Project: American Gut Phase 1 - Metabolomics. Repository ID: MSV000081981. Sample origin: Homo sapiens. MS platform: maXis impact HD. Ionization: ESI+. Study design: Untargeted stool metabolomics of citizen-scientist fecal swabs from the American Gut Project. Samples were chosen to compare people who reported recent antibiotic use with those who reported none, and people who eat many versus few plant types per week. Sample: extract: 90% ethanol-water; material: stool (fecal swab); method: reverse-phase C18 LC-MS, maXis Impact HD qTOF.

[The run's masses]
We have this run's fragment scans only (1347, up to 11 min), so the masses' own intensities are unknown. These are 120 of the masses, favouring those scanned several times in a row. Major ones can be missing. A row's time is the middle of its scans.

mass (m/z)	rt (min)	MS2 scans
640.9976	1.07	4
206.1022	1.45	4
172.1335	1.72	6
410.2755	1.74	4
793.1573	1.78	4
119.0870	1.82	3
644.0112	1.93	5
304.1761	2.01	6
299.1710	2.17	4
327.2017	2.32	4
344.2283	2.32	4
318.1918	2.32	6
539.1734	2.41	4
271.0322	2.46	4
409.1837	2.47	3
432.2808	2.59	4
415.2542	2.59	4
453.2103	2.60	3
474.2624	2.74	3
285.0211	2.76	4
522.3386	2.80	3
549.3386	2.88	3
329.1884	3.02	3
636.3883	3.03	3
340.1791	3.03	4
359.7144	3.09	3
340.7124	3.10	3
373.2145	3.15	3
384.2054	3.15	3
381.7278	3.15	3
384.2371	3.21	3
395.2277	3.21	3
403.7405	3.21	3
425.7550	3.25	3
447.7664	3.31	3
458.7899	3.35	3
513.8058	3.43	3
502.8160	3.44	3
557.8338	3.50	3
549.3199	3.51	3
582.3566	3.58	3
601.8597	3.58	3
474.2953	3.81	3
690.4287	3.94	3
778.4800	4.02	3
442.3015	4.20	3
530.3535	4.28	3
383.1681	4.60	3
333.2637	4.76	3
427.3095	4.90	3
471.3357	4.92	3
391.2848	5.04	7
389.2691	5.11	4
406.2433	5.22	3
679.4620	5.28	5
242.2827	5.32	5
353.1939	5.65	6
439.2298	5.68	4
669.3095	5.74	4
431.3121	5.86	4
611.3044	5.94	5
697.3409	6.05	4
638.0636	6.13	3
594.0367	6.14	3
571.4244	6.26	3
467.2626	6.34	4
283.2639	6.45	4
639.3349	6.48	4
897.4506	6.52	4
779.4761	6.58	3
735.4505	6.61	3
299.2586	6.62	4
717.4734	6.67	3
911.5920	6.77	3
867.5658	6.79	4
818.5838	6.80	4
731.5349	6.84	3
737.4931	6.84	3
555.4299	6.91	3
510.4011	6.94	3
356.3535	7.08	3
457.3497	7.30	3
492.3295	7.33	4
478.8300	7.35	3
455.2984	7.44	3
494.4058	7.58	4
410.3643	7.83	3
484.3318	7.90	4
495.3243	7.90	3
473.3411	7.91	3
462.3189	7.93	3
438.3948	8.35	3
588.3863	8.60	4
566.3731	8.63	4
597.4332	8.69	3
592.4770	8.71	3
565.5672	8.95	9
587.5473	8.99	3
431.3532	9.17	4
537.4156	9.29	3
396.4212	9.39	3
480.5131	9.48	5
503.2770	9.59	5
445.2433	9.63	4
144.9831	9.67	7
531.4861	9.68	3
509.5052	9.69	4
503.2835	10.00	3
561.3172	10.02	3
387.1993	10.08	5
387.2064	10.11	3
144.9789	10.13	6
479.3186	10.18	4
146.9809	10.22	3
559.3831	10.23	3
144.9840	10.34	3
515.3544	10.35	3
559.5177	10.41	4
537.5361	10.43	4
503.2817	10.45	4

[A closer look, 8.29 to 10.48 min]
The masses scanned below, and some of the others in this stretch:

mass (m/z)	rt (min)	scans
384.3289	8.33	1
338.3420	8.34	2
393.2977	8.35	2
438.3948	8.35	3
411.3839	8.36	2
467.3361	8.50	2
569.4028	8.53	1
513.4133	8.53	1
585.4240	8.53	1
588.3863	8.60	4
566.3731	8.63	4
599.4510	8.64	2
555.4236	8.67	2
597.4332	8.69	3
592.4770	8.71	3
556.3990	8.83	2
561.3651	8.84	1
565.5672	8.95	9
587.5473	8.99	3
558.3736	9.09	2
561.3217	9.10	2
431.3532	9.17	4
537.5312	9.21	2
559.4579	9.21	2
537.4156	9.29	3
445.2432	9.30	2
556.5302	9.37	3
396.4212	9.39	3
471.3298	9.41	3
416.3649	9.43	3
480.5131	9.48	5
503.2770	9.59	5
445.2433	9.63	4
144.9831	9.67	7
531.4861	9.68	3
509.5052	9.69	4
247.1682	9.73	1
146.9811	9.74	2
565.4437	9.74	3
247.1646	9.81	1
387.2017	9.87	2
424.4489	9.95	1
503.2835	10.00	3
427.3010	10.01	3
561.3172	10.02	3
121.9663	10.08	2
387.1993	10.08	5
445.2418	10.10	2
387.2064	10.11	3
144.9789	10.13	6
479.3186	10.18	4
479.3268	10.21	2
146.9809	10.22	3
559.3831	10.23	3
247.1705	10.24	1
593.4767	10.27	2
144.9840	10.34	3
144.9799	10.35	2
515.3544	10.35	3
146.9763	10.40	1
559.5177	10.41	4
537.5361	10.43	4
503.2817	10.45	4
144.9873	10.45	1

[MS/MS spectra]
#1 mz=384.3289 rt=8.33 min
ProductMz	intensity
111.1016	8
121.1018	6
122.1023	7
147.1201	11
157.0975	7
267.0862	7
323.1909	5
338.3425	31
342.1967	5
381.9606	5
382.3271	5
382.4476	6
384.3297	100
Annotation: Tentative composition C23H46NOS+.

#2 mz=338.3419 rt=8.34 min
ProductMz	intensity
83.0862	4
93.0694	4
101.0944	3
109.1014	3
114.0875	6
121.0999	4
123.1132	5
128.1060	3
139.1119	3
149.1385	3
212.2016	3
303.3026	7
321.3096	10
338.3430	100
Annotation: Ion formula C22H44NO+; adduct and structure open.

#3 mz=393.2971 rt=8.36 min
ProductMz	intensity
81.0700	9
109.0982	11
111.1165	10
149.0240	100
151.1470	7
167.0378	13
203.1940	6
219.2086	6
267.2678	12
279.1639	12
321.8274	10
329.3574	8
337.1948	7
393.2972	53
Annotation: Tentative composition C24H41O4+. A better scan would help confirm this. (p = 0.67).
Annotated peaks:
81.0700 C6H9+
111.1165 C8H15+
149.0240 C8H5O3+
151.1470 C11H19+
267.2678 C18H35O+
393.2972 C24H41O4+ (precursor)
Possible structures for C24H40O4 [M+H]+ (probability):
Muqubilin, CC(=CCCC1(C)CCC(C(C)C(=O)O)OO1)CCC1=C(C)CCCC1(C)C, p=0.23
C=C1CCCC2C1(C)CCC(C)C2(C)CCC1(C)CCC(C(C)C(=O)O)OO1, p=0.10
diacarperoxide D, CC1=C(CCC2(C)CCC(C(C)C(=O)O)OO2)C2(C)CCCC(C)(C)C2CC1, p=0.03
none of these, p=0.64

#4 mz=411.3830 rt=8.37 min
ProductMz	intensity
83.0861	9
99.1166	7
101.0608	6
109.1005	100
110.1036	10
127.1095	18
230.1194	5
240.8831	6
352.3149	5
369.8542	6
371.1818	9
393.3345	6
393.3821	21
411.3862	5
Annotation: Ion C26H51O3+, likely [M+H]+ of C26H50O3; structure open. A better scan would help confirm this. (p = 0.75).
Annotated peaks:
83.0861 C6H11+
99.1166 C7H15+
109.1005 C8H13+
411.3862 C26H51O3+ (precursor)

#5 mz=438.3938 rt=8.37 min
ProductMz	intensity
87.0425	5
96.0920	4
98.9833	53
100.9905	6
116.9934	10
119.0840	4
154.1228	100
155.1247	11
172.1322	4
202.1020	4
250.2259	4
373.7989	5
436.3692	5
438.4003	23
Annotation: Tentative composition C27H52NO3+. A better scan would help confirm this. (p = 0.58).
Annotated peaks:
154.1228 C9H16NO+

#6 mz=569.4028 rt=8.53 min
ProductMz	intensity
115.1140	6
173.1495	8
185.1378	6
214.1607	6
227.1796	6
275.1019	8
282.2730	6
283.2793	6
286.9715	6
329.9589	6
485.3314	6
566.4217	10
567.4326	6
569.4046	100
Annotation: Tentative composition C30H58NaO8+. A better scan would help confirm this.

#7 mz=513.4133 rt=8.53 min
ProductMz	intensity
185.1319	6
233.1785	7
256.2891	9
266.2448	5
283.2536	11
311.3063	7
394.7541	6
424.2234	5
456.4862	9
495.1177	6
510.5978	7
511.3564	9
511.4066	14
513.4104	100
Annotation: Tentative composition C28H58NaO6+. This ion alone may not settle the call.

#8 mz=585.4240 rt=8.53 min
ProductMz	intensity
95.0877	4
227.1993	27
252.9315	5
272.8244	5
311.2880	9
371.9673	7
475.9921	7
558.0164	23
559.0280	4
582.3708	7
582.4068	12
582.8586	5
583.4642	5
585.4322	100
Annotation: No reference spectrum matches. Formula: undetermined.

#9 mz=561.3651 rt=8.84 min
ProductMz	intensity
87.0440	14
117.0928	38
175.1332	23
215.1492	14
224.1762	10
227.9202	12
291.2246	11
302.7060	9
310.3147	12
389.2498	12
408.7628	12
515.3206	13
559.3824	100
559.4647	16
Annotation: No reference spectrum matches. Formula: undetermined. Losses from the precursor: C2H6O to 515.3206. By mass alone: 87.0440 C4H7O2+.

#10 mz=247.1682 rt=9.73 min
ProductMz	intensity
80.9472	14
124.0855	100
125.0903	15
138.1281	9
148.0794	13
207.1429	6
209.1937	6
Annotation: Ion formula C16H23O2+; adduct and structure open. A better scan would help confirm this. Some main peaks are unassigned, so the spectrum may be mixed.

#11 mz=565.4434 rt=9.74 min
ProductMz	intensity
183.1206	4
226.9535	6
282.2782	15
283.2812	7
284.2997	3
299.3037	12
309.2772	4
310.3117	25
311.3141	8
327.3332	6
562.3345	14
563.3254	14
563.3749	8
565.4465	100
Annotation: Tentative composition C32H62NaO6+. This ion alone may not settle the call.

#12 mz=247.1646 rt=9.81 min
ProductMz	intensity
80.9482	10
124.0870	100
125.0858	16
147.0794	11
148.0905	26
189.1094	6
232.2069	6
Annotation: Tentative composition C11H23N2O4+. A better scan would help confirm this.

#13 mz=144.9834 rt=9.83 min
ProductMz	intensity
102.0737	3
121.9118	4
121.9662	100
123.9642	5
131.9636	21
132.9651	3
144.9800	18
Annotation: Likely inorganic or metal-containing ion. (p = 0.80)

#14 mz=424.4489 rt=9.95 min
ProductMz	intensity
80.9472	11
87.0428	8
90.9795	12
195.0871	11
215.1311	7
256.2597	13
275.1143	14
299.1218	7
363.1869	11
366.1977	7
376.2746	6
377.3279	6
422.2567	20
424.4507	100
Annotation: Tentative composition C28H58NO+. A better scan would help confirm this.

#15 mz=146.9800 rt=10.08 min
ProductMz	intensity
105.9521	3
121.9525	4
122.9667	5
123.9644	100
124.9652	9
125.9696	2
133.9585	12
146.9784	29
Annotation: Likely inorganic or metal-containing ion. (p = 0.80)

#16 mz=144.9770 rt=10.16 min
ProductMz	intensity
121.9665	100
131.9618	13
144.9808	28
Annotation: Likely inorganic or metal-containing ion. A better scan would help confirm this. (p = 0.52)

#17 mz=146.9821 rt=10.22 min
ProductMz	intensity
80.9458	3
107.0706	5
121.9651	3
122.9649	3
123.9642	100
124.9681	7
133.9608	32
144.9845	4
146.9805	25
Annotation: Likely inorganic or metal-containing ion. (p = 0.80)

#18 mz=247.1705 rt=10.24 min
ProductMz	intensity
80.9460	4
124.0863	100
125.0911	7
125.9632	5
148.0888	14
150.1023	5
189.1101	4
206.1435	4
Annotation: Tentative composition C16H23O2+. A better scan would help confirm this. Some main peaks are unassigned, so the spectrum may be mixed.

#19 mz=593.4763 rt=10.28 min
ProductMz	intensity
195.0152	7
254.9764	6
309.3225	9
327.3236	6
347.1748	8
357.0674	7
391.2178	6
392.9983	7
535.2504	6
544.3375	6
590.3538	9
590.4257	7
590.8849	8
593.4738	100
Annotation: Tentative composition C36H65O6+. A better scan would help confirm this.

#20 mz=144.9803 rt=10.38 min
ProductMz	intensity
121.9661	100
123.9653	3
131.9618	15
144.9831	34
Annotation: Likely inorganic or metal-containing ion. (p = 0.80)

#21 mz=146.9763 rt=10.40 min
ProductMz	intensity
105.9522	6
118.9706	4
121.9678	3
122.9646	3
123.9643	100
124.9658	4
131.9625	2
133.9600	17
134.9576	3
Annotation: Likely inorganic or metal-containing ion. (p = 0.80)

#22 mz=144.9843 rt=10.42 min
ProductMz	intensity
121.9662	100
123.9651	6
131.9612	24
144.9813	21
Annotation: Likely inorganic or metal-containing ion. A better scan would help confirm this. (p = 0.65)

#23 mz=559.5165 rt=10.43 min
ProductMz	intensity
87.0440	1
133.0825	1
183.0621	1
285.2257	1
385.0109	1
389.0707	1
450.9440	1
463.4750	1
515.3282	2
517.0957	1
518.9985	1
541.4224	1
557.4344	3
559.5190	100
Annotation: Tentative composition C34H68N2NaO2+. This ion alone may not settle the call.

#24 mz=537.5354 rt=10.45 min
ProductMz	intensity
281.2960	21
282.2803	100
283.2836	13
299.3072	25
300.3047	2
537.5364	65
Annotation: Tentatively N-[2-(hexadecanoylamino)ethyl]hexadecanamide, CCCCCCCCCCCCCCCC(=O)NCCNC(=O)CCCCCCCCCCCCCCC or a related isomer (C34H68N2O2, [M+H]+). (p = 0.68). Likely class: Fatty Acyls.
Annotated peaks:
281.2960 C18H37N2+
282.2803 C18H36NO+
537.5364 C34H69N2O2+ (precursor)

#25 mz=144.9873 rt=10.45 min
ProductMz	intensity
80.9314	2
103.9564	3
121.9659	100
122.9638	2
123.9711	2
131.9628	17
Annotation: Likely inorganic or metal-containing ion. A better scan would help confirm this. (p = 0.66)

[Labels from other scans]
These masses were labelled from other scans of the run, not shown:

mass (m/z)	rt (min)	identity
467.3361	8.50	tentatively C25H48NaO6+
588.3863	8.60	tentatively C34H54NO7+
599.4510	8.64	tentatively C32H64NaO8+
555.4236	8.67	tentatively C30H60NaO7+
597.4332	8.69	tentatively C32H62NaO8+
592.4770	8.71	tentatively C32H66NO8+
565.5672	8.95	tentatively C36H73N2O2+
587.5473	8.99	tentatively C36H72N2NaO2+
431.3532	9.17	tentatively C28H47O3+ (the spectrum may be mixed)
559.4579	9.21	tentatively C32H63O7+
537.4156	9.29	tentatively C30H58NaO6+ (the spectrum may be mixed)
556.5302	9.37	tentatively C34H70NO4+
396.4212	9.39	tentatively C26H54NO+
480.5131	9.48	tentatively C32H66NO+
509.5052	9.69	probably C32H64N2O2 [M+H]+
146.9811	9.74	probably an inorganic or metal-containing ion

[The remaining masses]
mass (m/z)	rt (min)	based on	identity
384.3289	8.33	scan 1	tentatively C23H46NOS+
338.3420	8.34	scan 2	probably C22H44NO+
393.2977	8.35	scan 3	tentatively C24H41O4+
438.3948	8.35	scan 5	tentatively C27H52NO3+
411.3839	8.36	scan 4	probably C26H50O3 [M+H]+
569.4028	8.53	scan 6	tentatively C30H58NaO8+
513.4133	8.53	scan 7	tentatively C28H58NaO6+
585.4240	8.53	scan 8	no label
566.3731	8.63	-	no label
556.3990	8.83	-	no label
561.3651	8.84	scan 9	no label
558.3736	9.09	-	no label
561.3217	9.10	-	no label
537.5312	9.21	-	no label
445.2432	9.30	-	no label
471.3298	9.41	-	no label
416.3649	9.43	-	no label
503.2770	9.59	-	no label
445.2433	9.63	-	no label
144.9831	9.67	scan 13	probably an inorganic or metal-containing ion
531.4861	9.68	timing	probably [M+Na]+ of the molecule that gives 509.5052 (C32H64N2O2)
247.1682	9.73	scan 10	probably C16H23O2+ (the spectrum may be mixed)
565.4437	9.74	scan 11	tentatively C32H62NaO6+
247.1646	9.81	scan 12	tentatively C11H23N2O4+
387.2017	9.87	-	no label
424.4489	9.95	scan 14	tentatively C28H58NO+
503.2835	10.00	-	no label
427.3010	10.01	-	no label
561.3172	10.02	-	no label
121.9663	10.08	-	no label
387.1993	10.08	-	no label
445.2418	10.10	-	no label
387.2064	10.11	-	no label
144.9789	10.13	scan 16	probably an inorganic or metal-containing ion
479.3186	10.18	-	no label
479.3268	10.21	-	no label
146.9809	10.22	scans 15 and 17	probably an inorganic or metal-containing ion
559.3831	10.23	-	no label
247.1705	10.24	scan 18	tentatively C16H23O2+ (the spectrum may be mixed)
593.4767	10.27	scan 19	tentatively C36H65O6+
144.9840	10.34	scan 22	probably an inorganic or metal-containing ion
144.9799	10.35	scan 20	probably an inorganic or metal-containing ion
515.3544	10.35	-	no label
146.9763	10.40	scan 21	probably an inorganic or metal-containing ion
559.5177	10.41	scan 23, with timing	probably [M+Na]+ of the molecule that gives 537.5361 (tentatively N-[2-(hexadecanoylamino)ethyl]hexadecanamide or an isomer), usually a lab contaminant
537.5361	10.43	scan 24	tentatively N-[2-(hexadecanoylamino)ethyl]hexadecanamide or an isomer, C34H68N2O2 [M+H]+, usually a lab contaminant
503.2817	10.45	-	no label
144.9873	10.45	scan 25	probably an inorganic or metal-containing ion

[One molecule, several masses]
- At 9.69 min, 2 masses probably come from one molecule, C32H64N2O2: 509.5052 [M+H]+ and 531.4861 [M+Na]+.
- At 10.43 min, 2 masses probably come from one molecule, tentatively N-[2-(hexadecanoylamino)ethyl]hexadecanamide or an isomer (C34H68N2O2), usually a lab contaminant: 537.5361 [M+H]+ and 559.5177 [M+Na]+.